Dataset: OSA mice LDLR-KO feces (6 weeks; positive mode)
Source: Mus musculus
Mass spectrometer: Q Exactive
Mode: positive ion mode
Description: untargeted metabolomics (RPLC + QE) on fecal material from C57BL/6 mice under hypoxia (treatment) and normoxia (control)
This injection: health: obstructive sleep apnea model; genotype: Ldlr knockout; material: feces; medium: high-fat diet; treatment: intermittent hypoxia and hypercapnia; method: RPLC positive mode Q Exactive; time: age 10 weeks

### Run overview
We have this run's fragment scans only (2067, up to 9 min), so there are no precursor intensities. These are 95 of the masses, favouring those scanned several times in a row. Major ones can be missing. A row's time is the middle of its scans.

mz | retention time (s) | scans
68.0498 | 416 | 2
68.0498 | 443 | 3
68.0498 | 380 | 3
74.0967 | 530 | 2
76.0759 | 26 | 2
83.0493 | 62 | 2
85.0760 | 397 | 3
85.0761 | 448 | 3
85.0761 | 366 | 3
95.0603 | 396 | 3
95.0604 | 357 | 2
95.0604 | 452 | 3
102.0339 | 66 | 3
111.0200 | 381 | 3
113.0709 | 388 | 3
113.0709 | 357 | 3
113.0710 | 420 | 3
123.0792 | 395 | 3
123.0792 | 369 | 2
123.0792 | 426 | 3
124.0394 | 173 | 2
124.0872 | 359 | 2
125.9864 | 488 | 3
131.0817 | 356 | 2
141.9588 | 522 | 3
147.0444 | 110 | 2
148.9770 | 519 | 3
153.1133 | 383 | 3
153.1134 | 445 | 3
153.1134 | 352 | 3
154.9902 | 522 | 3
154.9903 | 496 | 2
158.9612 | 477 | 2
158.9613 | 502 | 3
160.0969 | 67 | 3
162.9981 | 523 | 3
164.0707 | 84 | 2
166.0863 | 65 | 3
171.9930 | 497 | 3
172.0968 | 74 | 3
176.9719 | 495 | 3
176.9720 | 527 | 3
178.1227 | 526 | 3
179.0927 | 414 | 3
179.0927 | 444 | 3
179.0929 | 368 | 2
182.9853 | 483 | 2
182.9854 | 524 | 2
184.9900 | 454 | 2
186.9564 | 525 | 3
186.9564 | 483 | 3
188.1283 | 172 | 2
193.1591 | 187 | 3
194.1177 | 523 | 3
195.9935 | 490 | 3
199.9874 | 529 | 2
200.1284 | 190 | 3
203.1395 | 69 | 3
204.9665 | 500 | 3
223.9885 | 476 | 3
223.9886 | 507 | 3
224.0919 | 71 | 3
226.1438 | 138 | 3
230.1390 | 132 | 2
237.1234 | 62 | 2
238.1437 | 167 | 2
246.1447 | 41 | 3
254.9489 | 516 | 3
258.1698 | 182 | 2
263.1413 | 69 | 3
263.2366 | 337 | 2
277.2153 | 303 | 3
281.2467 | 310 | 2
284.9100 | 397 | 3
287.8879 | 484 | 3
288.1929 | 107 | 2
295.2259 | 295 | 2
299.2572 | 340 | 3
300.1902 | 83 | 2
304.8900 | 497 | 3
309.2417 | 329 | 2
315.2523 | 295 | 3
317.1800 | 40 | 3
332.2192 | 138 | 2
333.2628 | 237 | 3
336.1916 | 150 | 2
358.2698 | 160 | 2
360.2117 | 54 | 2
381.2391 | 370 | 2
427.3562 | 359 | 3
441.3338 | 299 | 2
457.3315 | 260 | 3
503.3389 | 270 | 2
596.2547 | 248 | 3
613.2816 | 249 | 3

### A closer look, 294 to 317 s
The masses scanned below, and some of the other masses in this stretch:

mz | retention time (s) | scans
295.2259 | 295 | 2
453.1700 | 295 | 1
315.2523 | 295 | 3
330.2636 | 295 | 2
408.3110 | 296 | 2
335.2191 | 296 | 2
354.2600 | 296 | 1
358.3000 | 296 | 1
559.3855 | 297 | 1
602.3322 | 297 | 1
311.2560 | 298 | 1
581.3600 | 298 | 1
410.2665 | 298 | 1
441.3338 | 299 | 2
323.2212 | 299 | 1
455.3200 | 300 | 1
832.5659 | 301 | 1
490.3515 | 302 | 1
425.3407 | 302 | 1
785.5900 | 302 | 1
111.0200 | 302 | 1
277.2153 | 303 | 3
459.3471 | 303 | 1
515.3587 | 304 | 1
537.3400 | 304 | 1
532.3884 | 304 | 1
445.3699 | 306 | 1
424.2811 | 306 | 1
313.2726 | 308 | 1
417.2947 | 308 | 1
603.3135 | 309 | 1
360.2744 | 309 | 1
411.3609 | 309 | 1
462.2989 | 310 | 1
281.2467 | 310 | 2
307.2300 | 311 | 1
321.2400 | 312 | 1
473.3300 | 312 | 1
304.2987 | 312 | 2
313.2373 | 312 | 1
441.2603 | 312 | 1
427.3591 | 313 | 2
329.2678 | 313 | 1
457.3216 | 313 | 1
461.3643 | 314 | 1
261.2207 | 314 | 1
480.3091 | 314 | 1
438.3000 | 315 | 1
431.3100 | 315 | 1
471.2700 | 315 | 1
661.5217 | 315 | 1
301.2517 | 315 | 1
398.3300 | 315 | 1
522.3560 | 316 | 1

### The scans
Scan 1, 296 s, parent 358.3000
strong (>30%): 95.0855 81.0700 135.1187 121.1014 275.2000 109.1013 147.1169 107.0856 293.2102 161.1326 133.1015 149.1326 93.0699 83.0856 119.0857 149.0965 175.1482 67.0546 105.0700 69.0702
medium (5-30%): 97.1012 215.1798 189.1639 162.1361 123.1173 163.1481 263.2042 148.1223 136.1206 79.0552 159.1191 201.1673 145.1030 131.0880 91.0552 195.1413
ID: Low-mass fragments fit 149.1326 C11H17+, 147.1169 C11H15+, 133.1015 C10H13+, 123.1173 C9H15+, 119.0857 C9H11+, 109.1013 C8H13+, 107.0856 C8H11+, 105.0700 C8H9+, 97.1012 C7H13+, 95.0855 C7H11+, 93.0699 C7H9+, 91.0552 C7H7+, 83.0856 C6H11+, 81.0700 C6H9+, 79.0552 C6H7+, 69.0702 C5H9+, 67.0546 C5H7+. Often a marker: 91.0552 (benzyl or tropylium); isomers are possible.

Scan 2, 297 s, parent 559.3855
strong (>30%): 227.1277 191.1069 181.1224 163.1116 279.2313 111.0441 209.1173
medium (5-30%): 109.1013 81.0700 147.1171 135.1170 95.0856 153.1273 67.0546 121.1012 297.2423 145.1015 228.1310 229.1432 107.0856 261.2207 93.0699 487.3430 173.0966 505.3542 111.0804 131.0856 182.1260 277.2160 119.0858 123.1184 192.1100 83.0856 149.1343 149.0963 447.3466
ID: C30H55O9+; most likely C30H54O9 as [M+H]+. No structure assigned.
Fragment ions: 67.0546 C5H7+ | 81.0700 C6H9+ | 83.0856 C6H11+ | 93.0699 C7H9+ | 95.0856 C7H11+ | 107.0856 C8H11+ | 109.1013 C8H13+ | 111.0441 C6H7O2+ | 111.0804 C7H11O+ | 119.0858 C9H11+ | 131.0856 C10H11+ | 135.1170 C10H15+ | 145.1015 C11H13+ | 147.1171 C11H15+ | 149.0963 C10H13O+ | 153.1273 C10H17O+ | 163.1116 C11H15O+ | 173.0966 C12H13O+ | 181.1224 C11H17O2+ | 191.1069 C12H15O2+ | 209.1173 C12H17O3+ | 227.1277 C12H19O4+ | 229.1432 C12H21O4+ | 261.2207 C18H29O+ | 277.2160 C18H29O2+ | 279.2313 C18H31O2+ | 297.2423 C18H33O3+ | 447.3466 C28H47O4+ | 487.3430 C30H47O5+ | 505.3542 C30H49O6+ (loss of 3 H2O)

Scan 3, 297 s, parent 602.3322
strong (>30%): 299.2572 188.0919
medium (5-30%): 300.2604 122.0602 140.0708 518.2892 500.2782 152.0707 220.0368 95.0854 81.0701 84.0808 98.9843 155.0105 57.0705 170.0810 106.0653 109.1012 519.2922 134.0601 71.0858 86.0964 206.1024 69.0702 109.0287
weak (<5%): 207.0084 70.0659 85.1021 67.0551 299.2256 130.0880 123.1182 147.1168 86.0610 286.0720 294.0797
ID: Low-mass fragments fit 109.1012 C8H13+, 106.0653 C7H8N+, 95.0854 C7H11+, 86.0964 C5H12N+, 84.0808 C5H10N+, 81.0701 C6H9+, 71.0858 C5H11+, 69.0702 C5H9+, 57.0705 C4H9+.

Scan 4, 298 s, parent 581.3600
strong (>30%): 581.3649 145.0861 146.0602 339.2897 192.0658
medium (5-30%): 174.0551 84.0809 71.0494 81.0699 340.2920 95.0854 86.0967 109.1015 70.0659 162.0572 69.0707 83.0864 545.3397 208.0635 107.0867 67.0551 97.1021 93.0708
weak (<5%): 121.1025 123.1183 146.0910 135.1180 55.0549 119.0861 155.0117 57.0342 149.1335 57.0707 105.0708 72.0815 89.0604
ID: Mass differences fit 2 H2O to 545.3397. Low-mass fragments fit 135.1180 C10H15+, 109.1015 C8H13+, 107.0867 C8H11+, 97.1021 C7H13+, 95.0854 C7H11+, 93.0708 C7H9+, 86.0967 C5H12N+, 84.0809 C5H10N+, 83.0864 C6H11+, 81.0699 C6H9+, 70.0659 C4H8N+, 69.0707 C5H9+, 67.0551 C5H7+, 55.0549 C4H7+. Often a marker: 84.0809 (lysine or pipecolate immonium); isomers are possible.

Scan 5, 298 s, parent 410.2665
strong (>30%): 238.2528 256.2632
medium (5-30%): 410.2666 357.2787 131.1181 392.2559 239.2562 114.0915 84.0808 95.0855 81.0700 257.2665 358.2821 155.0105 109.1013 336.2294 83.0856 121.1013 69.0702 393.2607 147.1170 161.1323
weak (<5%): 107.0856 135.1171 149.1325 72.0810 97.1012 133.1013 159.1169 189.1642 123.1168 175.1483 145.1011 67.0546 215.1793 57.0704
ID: Ion C19H41NO6P+; neutral C19H40NO6P, RDBE 1; structure open.
Fragment ions: 69.0702 C5H9+ | 72.0810 C4H10N+ | 81.0700 C6H9+ | 83.0856 C6H11+ | 84.0808 C5H10N+ | 95.0855 C7H11+ | 97.1012 C7H13+ | 107.0856 C8H11+ | 109.1013 C8H13+ | 114.0915 C6H12NO+ | 133.1013 C10H13+ | 135.1171 C10H15+ | 147.1170 C11H15+ | 149.1325 C11H17+ | 155.0105 C3H8O5P+ | 161.1323 C12H17+ | 238.2528 C16H32N+ (loss of C3H9O6P) | 256.2632 C16H34NO+ (loss of C3H7O5P) | 336.2294 C16H35NO4P+ (loss of C3H6O2) | 392.2559 C19H39NO5P+ (loss of H2O) | 410.2666 precursor

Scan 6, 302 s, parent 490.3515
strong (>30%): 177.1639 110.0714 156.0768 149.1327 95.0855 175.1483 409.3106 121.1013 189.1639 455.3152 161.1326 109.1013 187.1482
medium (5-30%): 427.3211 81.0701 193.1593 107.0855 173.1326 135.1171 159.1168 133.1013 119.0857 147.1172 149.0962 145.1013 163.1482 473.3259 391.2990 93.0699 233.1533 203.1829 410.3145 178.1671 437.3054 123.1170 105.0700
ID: C29H48NO5+; most likely C29H44O5 as [M+NH4]+. No structure assigned.
Fragment ions: 81.0701 C6H9+ | 93.0699 C7H9+ | 95.0855 C7H11+ | 105.0700 C8H9+ | 107.0855 C8H11+ | 109.1013 C8H13+ | 119.0857 C9H11+ | 123.1170 C9H15+ | 133.1013 C10H13+ | 135.1171 C10H15+ | 145.1013 C11H13+ | 147.1172 C11H15+ | 149.0962 C10H13O+ | 149.1327 C11H17+ | 159.1168 C12H15+ | 161.1326 C12H17+ | 163.1482 C12H19+ | 173.1326 C13H17+ | 175.1483 C13H19+ | 177.1639 C13H21+ | 187.1482 C14H19+ | 189.1639 C14H21+ | 193.1593 C13H21O+ | 233.1533 C15H21O2+ | 391.2990 C28H39O+ | 409.3106 C28H41O2+ | 427.3211 C28H43O3+ (loss of CH5NO2) | 437.3054 C29H41O3+ (loss of 2 H2O + NH3) | 455.3152 C29H43O4+ (loss of H2O + NH3) | 473.3259 C29H45O5+ (loss of NH3)

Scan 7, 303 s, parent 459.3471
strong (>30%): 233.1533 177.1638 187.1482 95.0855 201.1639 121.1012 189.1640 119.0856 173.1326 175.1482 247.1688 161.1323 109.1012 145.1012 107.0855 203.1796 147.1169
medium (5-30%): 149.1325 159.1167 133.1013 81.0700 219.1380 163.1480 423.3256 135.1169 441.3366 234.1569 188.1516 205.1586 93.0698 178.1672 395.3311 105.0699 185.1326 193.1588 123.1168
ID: C29H47O4+; most likely C29H46O4 as [M+H]+. No structure assigned. Likely class: Prenol lipids.
Fragment ions: 81.0700 C6H9+ | 93.0698 C7H9+ | 95.0855 C7H11+ | 105.0699 C8H9+ | 107.0855 C8H11+ | 109.1012 C8H13+ | 119.0856 C9H11+ | 123.1168 C9H15+ | 133.1013 C10H13+ | 135.1169 C10H15+ | 145.1012 C11H13+ | 147.1169 C11H15+ | 149.1325 C11H17+ | 159.1167 C12H15+ | 161.1323 C12H17+ | 163.1480 C12H19+ | 173.1326 C13H17+ | 175.1482 C13H19+ | 177.1638 C13H21+ | 185.1326 C14H17+ | 187.1482 C14H19+ | 189.1640 C14H21+ | 193.1588 C13H21O+ | 201.1639 C15H21+ | 203.1796 C15H23+ | 205.1586 C14H21O+ | 219.1380 C14H19O2+ | 233.1533 C15H21O2+ | 247.1688 C16H23O2+ | 395.3311 C28H43O+ (loss of CH2O2 + H2O) | 423.3256 C29H43O2+ (loss of 2 H2O) | 441.3366 C29H45O3+ (loss of H2O)

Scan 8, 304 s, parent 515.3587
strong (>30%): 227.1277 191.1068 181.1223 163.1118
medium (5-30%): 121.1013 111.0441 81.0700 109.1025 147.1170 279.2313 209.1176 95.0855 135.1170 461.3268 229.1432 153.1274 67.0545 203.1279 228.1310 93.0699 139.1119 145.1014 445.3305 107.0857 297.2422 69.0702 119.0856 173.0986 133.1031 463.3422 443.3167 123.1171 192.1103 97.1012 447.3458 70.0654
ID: Mass differences fit 3 H2O to 461.3268. Low-mass fragments fit 147.1170 C11H15+, 145.1014 C11H13+, 135.1170 C10H15+, 123.1171 C9H15+, 119.0856 C9H11+, 109.1025 C8H13+, 107.0857 C8H11+, 97.1012 C7H13+, 95.0855 C7H11+, 93.0699 C7H9+, 81.0700 C6H9+, 70.0654 C4H8N+, 69.0702 C5H9+, 67.0545 C5H7+. Formula candidates: C28H51O8+, score 0.45.

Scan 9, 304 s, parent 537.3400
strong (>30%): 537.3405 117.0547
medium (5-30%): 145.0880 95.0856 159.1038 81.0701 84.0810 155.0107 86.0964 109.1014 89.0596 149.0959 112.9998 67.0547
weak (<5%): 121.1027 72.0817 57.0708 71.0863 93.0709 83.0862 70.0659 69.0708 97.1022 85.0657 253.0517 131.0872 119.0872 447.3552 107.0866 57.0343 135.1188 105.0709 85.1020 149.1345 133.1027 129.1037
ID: Low-mass fragments fit 117.0547 C5H9O3+, 109.1014 C8H13+, 107.0866 C8H11+, 105.0709 C8H9+, 97.1022 C7H13+, 95.0856 C7H11+, 93.0709 C7H9+, 89.0596 C4H9O2+, 86.0964 C5H12N+, 85.1020 C6H13+, 85.0657 C5H9O+, 84.0810 C5H10N+, 83.0862 C6H11+, 81.0701 C6H9+, 72.0817 C4H10N+, 71.0863 C5H11+, 70.0659 C4H8N+, 69.0708 C5H9+, 67.0547 C5H7+, 57.0708 C4H9+, 57.0343 C3H5O+. Often a marker: 89.0596 (polyethylene glycol unit), 84.0810 (lysine or pipecolate immonium); isomers are possible.

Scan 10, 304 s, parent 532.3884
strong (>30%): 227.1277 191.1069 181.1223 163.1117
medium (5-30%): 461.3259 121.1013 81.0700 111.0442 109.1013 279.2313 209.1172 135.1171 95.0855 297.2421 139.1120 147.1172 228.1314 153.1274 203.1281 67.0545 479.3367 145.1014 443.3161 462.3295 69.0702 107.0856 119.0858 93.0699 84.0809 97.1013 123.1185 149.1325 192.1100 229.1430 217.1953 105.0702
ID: Low-mass fragments fit 149.1325 C11H17+, 147.1172 C11H15+, 145.1014 C11H13+, 135.1171 C10H15+, 119.0858 C9H11+, 109.1013 C8H13+, 107.0856 C8H11+, 105.0702 C8H9+, 97.1013 C7H13+, 95.0855 C7H11+, 93.0699 C7H9+, 84.0809 C5H10N+, 81.0700 C6H9+, 69.0702 C5H9+, 67.0545 C5H7+. Formula candidates: C28H54NO8+, score 0.11.

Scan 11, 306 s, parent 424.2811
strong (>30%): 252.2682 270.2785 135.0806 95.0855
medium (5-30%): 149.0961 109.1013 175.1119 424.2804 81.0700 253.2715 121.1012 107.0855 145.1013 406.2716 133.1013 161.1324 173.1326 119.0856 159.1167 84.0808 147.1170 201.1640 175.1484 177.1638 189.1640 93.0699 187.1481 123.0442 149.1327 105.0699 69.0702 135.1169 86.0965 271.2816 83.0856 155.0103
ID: A weak lead: LPE O-15:1, C20H42NO6P, [M+H]+.
Fragment ions: 69.0702 C5H9+ | 81.0700 C6H9+ | 83.0856 C6H11+ | 84.0808 C5H10N+ | 86.0965 C5H12N+ | 93.0699 C7H9+ | 95.0855 C7H11+ | 105.0699 C8H9+ | 107.0855 C8H11+ | 109.1013 C8H13+ | 119.0856 C9H11+ | 123.0442 C7H7O2+ | 133.1013 C10H13+ | 135.0806 C9H11O+ | 135.1169 C10H15+ | 145.1013 C11H13+ | 147.1170 C11H15+ | 149.0961 C10H13O+ | 149.1327 C11H17+ | 155.0103 C3H8O5P+ | 159.1167 C12H15+ | 161.1324 C12H17+ | 173.1326 C13H17+ | 175.1119 C12H15O+ | 175.1484 C13H19+ | 177.1638 C13H21+ | 187.1481 C14H19+ | 189.1640 C14H21+ | 201.1640 C15H21+ | 252.2682 C17H34N+ (loss of C3H9O6P) | 270.2785 C17H36NO+ (loss of C3H7O5P) | 406.2716 C20H41NO5P+ (loss of H2O) | 424.2804 precursor

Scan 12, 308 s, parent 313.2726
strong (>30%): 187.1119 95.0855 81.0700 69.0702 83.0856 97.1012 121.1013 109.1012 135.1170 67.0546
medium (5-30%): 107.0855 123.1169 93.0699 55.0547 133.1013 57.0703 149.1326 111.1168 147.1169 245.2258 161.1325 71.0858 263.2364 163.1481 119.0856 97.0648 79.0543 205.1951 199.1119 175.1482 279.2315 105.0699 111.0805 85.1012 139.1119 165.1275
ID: The ion is C19H37O3+. Likely class: Fatty Acyls. May be an in-source fragment.
Fragment ions: 55.0547 C4H7+ | 57.0703 C4H9+ | 67.0546 C5H7+ | 69.0702 C5H9+ | 71.0858 C5H11+ | 79.0543 C6H7+ | 81.0700 C6H9+ | 83.0856 C6H11+ | 85.1012 C6H13+ | 93.0699 C7H9+ | 95.0855 C7H11+ | 97.0648 C6H9O+ | 97.1012 C7H13+ | 105.0699 C8H9+ | 107.0855 C8H11+ | 109.1012 C8H13+ | 111.0805 C7H11O+ | 111.1168 C8H15+ | 119.0856 C9H11+ | 123.1169 C9H15+ (loss of C10H22O3) | 133.1013 C10H13+ | 135.1170 C10H15+ | 139.1119 C9H15O+ (loss of C10H22O2) | 147.1169 C11H15+ | 149.1326 C11H17+ | 161.1325 C12H17+ | 163.1481 C12H19+ | 165.1275 C11H17O+ | 245.2258 C18H29+ | 263.2364 C18H31O+ | 279.2315 C18H31O2+

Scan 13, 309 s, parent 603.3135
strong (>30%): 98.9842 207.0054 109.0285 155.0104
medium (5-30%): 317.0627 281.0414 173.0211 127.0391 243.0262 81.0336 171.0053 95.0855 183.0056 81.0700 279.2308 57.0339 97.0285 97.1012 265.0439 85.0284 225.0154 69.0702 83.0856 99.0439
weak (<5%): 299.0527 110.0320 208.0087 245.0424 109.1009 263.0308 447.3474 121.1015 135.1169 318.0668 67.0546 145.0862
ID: Best ion formula, uncertain: C26H52O13P+.
Fragment ions: 57.0339 C3H5O+ | 69.0702 C5H9+ | 81.0336 C5H5O+ | 81.0700 C6H9+ | 83.0856 C6H11+ | 85.0284 C4H5O2+ | 95.0855 C7H11+ | 97.0285 C5H5O2+ | 97.1012 C7H13+ | 98.9842 H4O4P+ | 99.0439 C5H7O2+ | 109.0285 C6H5O2+ | 109.1009 C8H13+ | 127.0391 C6H7O3+ | 155.0104 C3H8O5P+ | 171.0053 C3H8O6P+ | 173.0211 C3H10O6P+ | 183.0056 C4H8O6P+ | 207.0054 C6H8O6P+ | 225.0154 C6H10O7P+ | 243.0262 C6H12O8P+ | 245.0424 C6H14O8P+ | 263.0308 C9H12O7P+ | 279.2308 C18H31O2+ | 281.0414 C9H14O8P+ | 299.0527 C9H16O9P+ | 317.0627 C9H18O10P+

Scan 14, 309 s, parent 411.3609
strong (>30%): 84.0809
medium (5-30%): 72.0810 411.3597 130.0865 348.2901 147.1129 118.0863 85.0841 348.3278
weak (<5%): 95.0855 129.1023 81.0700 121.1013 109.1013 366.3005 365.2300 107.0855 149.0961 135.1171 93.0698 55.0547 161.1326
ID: A weak lead: FA 18:1 amide of lysine, C24H46N2O3, [M+H]+.
Fragment ions: 72.0810 C4H10N+ | 84.0809 C5H10N+ | 95.0855 C7H11+ | 118.0863 C5H12NO2+ | 130.0865 C6H12NO2+ | 147.1129 C6H15N2O2+ | 348.2901 C22H38NO2+ | 348.3278 C23H42NO+ (loss of CH5NO2) | 411.3597 precursor

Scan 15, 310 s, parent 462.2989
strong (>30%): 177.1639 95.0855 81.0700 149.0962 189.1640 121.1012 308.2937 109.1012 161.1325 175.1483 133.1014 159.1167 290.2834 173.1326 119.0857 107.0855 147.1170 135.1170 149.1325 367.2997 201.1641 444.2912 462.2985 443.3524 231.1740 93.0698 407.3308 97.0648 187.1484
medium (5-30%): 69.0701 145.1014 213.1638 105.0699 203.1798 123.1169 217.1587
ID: Mass differences fit H2O to 444.2912. Low-mass fragments fit 173.1326 C13H17+, 161.1325 C12H17+, 159.1167 C12H15+, 149.1325 C11H17+, 147.1170 C11H15+, 145.1014 C11H13+, 135.1170 C10H15+, 133.1014 C10H13+, 123.1169 C9H15+, 119.0857 C9H11+, 109.1012 C8H13+, 107.0855 C8H11+, 105.0699 C8H9+, 95.0855 C7H11+, 93.0698 C7H9+, 81.0700 C6H9+, 69.0701 C5H9+. Formula candidates: C30H40NO3+, score 0.50; C23H45NO6P+, score 0.45.

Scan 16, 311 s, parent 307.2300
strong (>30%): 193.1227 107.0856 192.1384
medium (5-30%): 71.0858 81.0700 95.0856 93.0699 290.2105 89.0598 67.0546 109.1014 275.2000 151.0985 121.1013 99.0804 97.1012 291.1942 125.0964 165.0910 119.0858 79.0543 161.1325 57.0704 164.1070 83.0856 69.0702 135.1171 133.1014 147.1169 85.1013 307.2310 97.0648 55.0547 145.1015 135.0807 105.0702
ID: Low-mass fragments fit 107.0856 C8H11+, 105.0702 C8H9+, 97.1012 C7H13+, 95.0856 C7H11+, 93.0699 C7H9+, 89.0598 C4H9O2+, 85.1013 C6H13+, 83.0856 C6H11+, 81.0700 C6H9+, 79.0543 C6H7+, 71.0858 C5H11+, 69.0702 C5H9+, 67.0546 C5H7+, 57.0704 C4H9+, 55.0547 C4H7+. Often a marker: 89.0598 (polyethylene glycol unit); isomers are possible.

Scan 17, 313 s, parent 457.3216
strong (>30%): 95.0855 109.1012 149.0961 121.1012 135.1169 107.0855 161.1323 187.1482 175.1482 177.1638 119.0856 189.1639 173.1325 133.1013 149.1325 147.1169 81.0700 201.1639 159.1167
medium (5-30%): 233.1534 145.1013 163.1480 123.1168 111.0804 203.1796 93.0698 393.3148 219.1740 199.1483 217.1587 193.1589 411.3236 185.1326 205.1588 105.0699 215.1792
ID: Formula candidates: C31H41N2O+, score 0.54; C29H46O2P+, score 0.14. Top candidate: [M+H]+ of C31H40N2O. Assuming C31H41N2O+: assigned product ions: 219.1740 C15H23O+, 217.1587 C15H21O+, 215.1792 C16H23+, 205.1588 C14H21O+, 203.1796 C15H23+, 201.1639 C15H21+, 199.1483 C15H19+, 193.1589 C13H21O+, 189.1639 C14H21+, 187.1482 C14H19+, 185.1326 C14H17+, 177.1638 C13H21+, 175.1482 C13H19+, 173.1325 C13H17+, 163.1480 C12H19+, 161.1323 C12H17+, 159.1167 C12H15+, 149.1325 C11H17+, 149.0961 C10H13O+, 147.1169 C11H15+, 145.1013 C11H13+, 135.1169 C10H15+, 133.1013 C10H13+, 123.1168 C9H15+, 119.0856 C9H11+, 111.0804 C7H11O+, 109.1012 C8H13+, 107.0855 C8H11+, 105.0699 C8H9+, 95.0855 C7H11+, 93.0698 C7H9+, 81.0700 C6H9+.

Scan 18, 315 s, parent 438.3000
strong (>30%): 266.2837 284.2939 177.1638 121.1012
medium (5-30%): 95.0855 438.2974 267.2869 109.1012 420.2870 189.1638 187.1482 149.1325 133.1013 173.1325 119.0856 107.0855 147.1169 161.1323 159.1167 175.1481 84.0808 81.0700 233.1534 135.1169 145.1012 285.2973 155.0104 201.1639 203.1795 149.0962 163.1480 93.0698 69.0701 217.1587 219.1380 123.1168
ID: Likely the lipid LPE O-16:1 (C21H44NO6P, [M+H]+). A better scan would help confirm this.
Fragment ions: 69.0701 C5H9+ | 81.0700 C6H9+ | 84.0808 C5H10N+ | 93.0698 C7H9+ | 95.0855 C7H11+ | 107.0855 C8H11+ | 109.1012 C8H13+ | 119.0856 C9H11+ | 123.1168 C9H15+ | 133.1013 C10H13+ | 135.1169 C10H15+ | 145.1012 C11H13+ | 147.1169 C11H15+ | 149.0962 C10H13O+ | 149.1325 C11H17+ | 155.0104 C3H8O5P+ | 159.1167 C12H15+ | 161.1323 C12H17+ | 163.1480 C12H19+ | 173.1325 C13H17+ | 175.1481 C13H19+ | 177.1638 C13H21+ | 187.1482 C14H19+ | 189.1638 C14H21+ | 201.1639 C15H21+ | 203.1795 C15H23+ | 217.1587 C15H21O+ | 219.1380 C14H19O2+ | 233.1534 C15H21O2+ | 266.2837 C18H36N+ (loss of C3H9O6P) | 284.2939 C18H38NO+ (loss of C3H7O5P) | 420.2870 C21H43NO5P+ (loss of H2O) | 438.2974 precursor

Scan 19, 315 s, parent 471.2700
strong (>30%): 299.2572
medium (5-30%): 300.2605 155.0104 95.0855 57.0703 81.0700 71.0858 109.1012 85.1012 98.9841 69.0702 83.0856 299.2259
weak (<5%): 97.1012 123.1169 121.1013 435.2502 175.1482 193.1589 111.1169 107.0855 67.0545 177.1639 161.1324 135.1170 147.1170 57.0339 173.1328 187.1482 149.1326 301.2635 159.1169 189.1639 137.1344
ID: Likely the lipid LPG 15:0 (C21H43O9P, [M+H]+).
Fragment ions: 57.0703 C4H9+ | 69.0702 C5H9+ | 71.0858 C5H11+ | 81.0700 C6H9+ | 83.0856 C6H11+ | 85.1012 C6H13+ | 95.0855 C7H11+ | 97.1012 C7H13+ | 98.9841 H4O4P+ | 109.1012 C8H13+ | 123.1169 C9H15+ | 155.0104 C3H8O5P+ | 299.2572 C18H35O3+ (loss of C3H9O6P)

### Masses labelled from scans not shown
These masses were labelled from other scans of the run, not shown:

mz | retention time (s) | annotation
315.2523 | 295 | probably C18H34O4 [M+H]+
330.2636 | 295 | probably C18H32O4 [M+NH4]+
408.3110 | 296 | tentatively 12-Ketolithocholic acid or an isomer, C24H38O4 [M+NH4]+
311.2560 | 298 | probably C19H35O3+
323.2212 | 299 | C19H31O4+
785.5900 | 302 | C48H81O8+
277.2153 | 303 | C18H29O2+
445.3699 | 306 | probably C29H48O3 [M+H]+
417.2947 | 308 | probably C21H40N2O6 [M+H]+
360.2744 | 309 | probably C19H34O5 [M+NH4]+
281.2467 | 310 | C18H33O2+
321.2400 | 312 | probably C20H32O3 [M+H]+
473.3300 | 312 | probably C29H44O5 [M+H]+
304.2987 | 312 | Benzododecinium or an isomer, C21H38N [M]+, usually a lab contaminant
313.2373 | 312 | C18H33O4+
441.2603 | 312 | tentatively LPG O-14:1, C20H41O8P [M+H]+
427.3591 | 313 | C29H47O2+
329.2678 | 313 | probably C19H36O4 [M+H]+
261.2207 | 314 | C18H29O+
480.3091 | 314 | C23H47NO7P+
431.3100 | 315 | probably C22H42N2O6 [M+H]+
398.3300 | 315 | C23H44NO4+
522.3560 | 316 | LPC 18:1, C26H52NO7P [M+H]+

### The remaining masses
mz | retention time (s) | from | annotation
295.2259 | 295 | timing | probably [M+H-H2O]+ of the molecule that gives 330.2636 (C18H32O4)
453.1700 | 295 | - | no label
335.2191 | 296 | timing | probably [M+Na]+ of the molecule that gives 330.2636 (C18H32O4)
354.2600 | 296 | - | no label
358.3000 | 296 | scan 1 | no label
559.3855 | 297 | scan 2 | probably C30H54O9 [M+H]+
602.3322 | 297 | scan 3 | no label
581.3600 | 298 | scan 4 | no label
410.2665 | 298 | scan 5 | C19H41NO6P+
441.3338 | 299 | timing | probably [M+H-H2O]+ of the molecule that gives 459.3471 (C29H46O4)
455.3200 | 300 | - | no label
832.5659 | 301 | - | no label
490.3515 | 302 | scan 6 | probably C29H44O5 [M+NH4]+
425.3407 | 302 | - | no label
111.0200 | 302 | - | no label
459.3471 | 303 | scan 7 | probably C29H46O4 [M+H]+
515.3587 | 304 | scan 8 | no label
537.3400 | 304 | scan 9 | no label
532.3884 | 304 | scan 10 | no label
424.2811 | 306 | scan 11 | tentatively LPE O-15:1, C20H42NO6P [M+H]+
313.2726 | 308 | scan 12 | C19H37O3+
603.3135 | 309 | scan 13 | tentatively C26H52O13P+
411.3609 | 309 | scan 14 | tentatively FA 18:1 amide of lysine, C24H46N2O3 [M+H]+
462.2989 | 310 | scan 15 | no label
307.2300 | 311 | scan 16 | no label
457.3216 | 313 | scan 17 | no label
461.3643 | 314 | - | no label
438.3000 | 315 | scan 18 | likely LPE O-16:1, C21H44NO6P [M+H]+
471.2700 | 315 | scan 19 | likely LPG 15:0, C21H43O9P [M+H]+
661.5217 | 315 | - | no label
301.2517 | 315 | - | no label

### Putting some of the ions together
- At 295 s, 3 masses probably come from one molecule, C18H32O4: 330.2636 [M+NH4]+, 335.2191 [M+Na]+ and 295.2259 [M+H-H2O]+.
- At 303 s, 2 masses probably come from one molecule, C29H46O4: 459.3471 [M+H]+ and 441.3338 [M+H-H2O]+.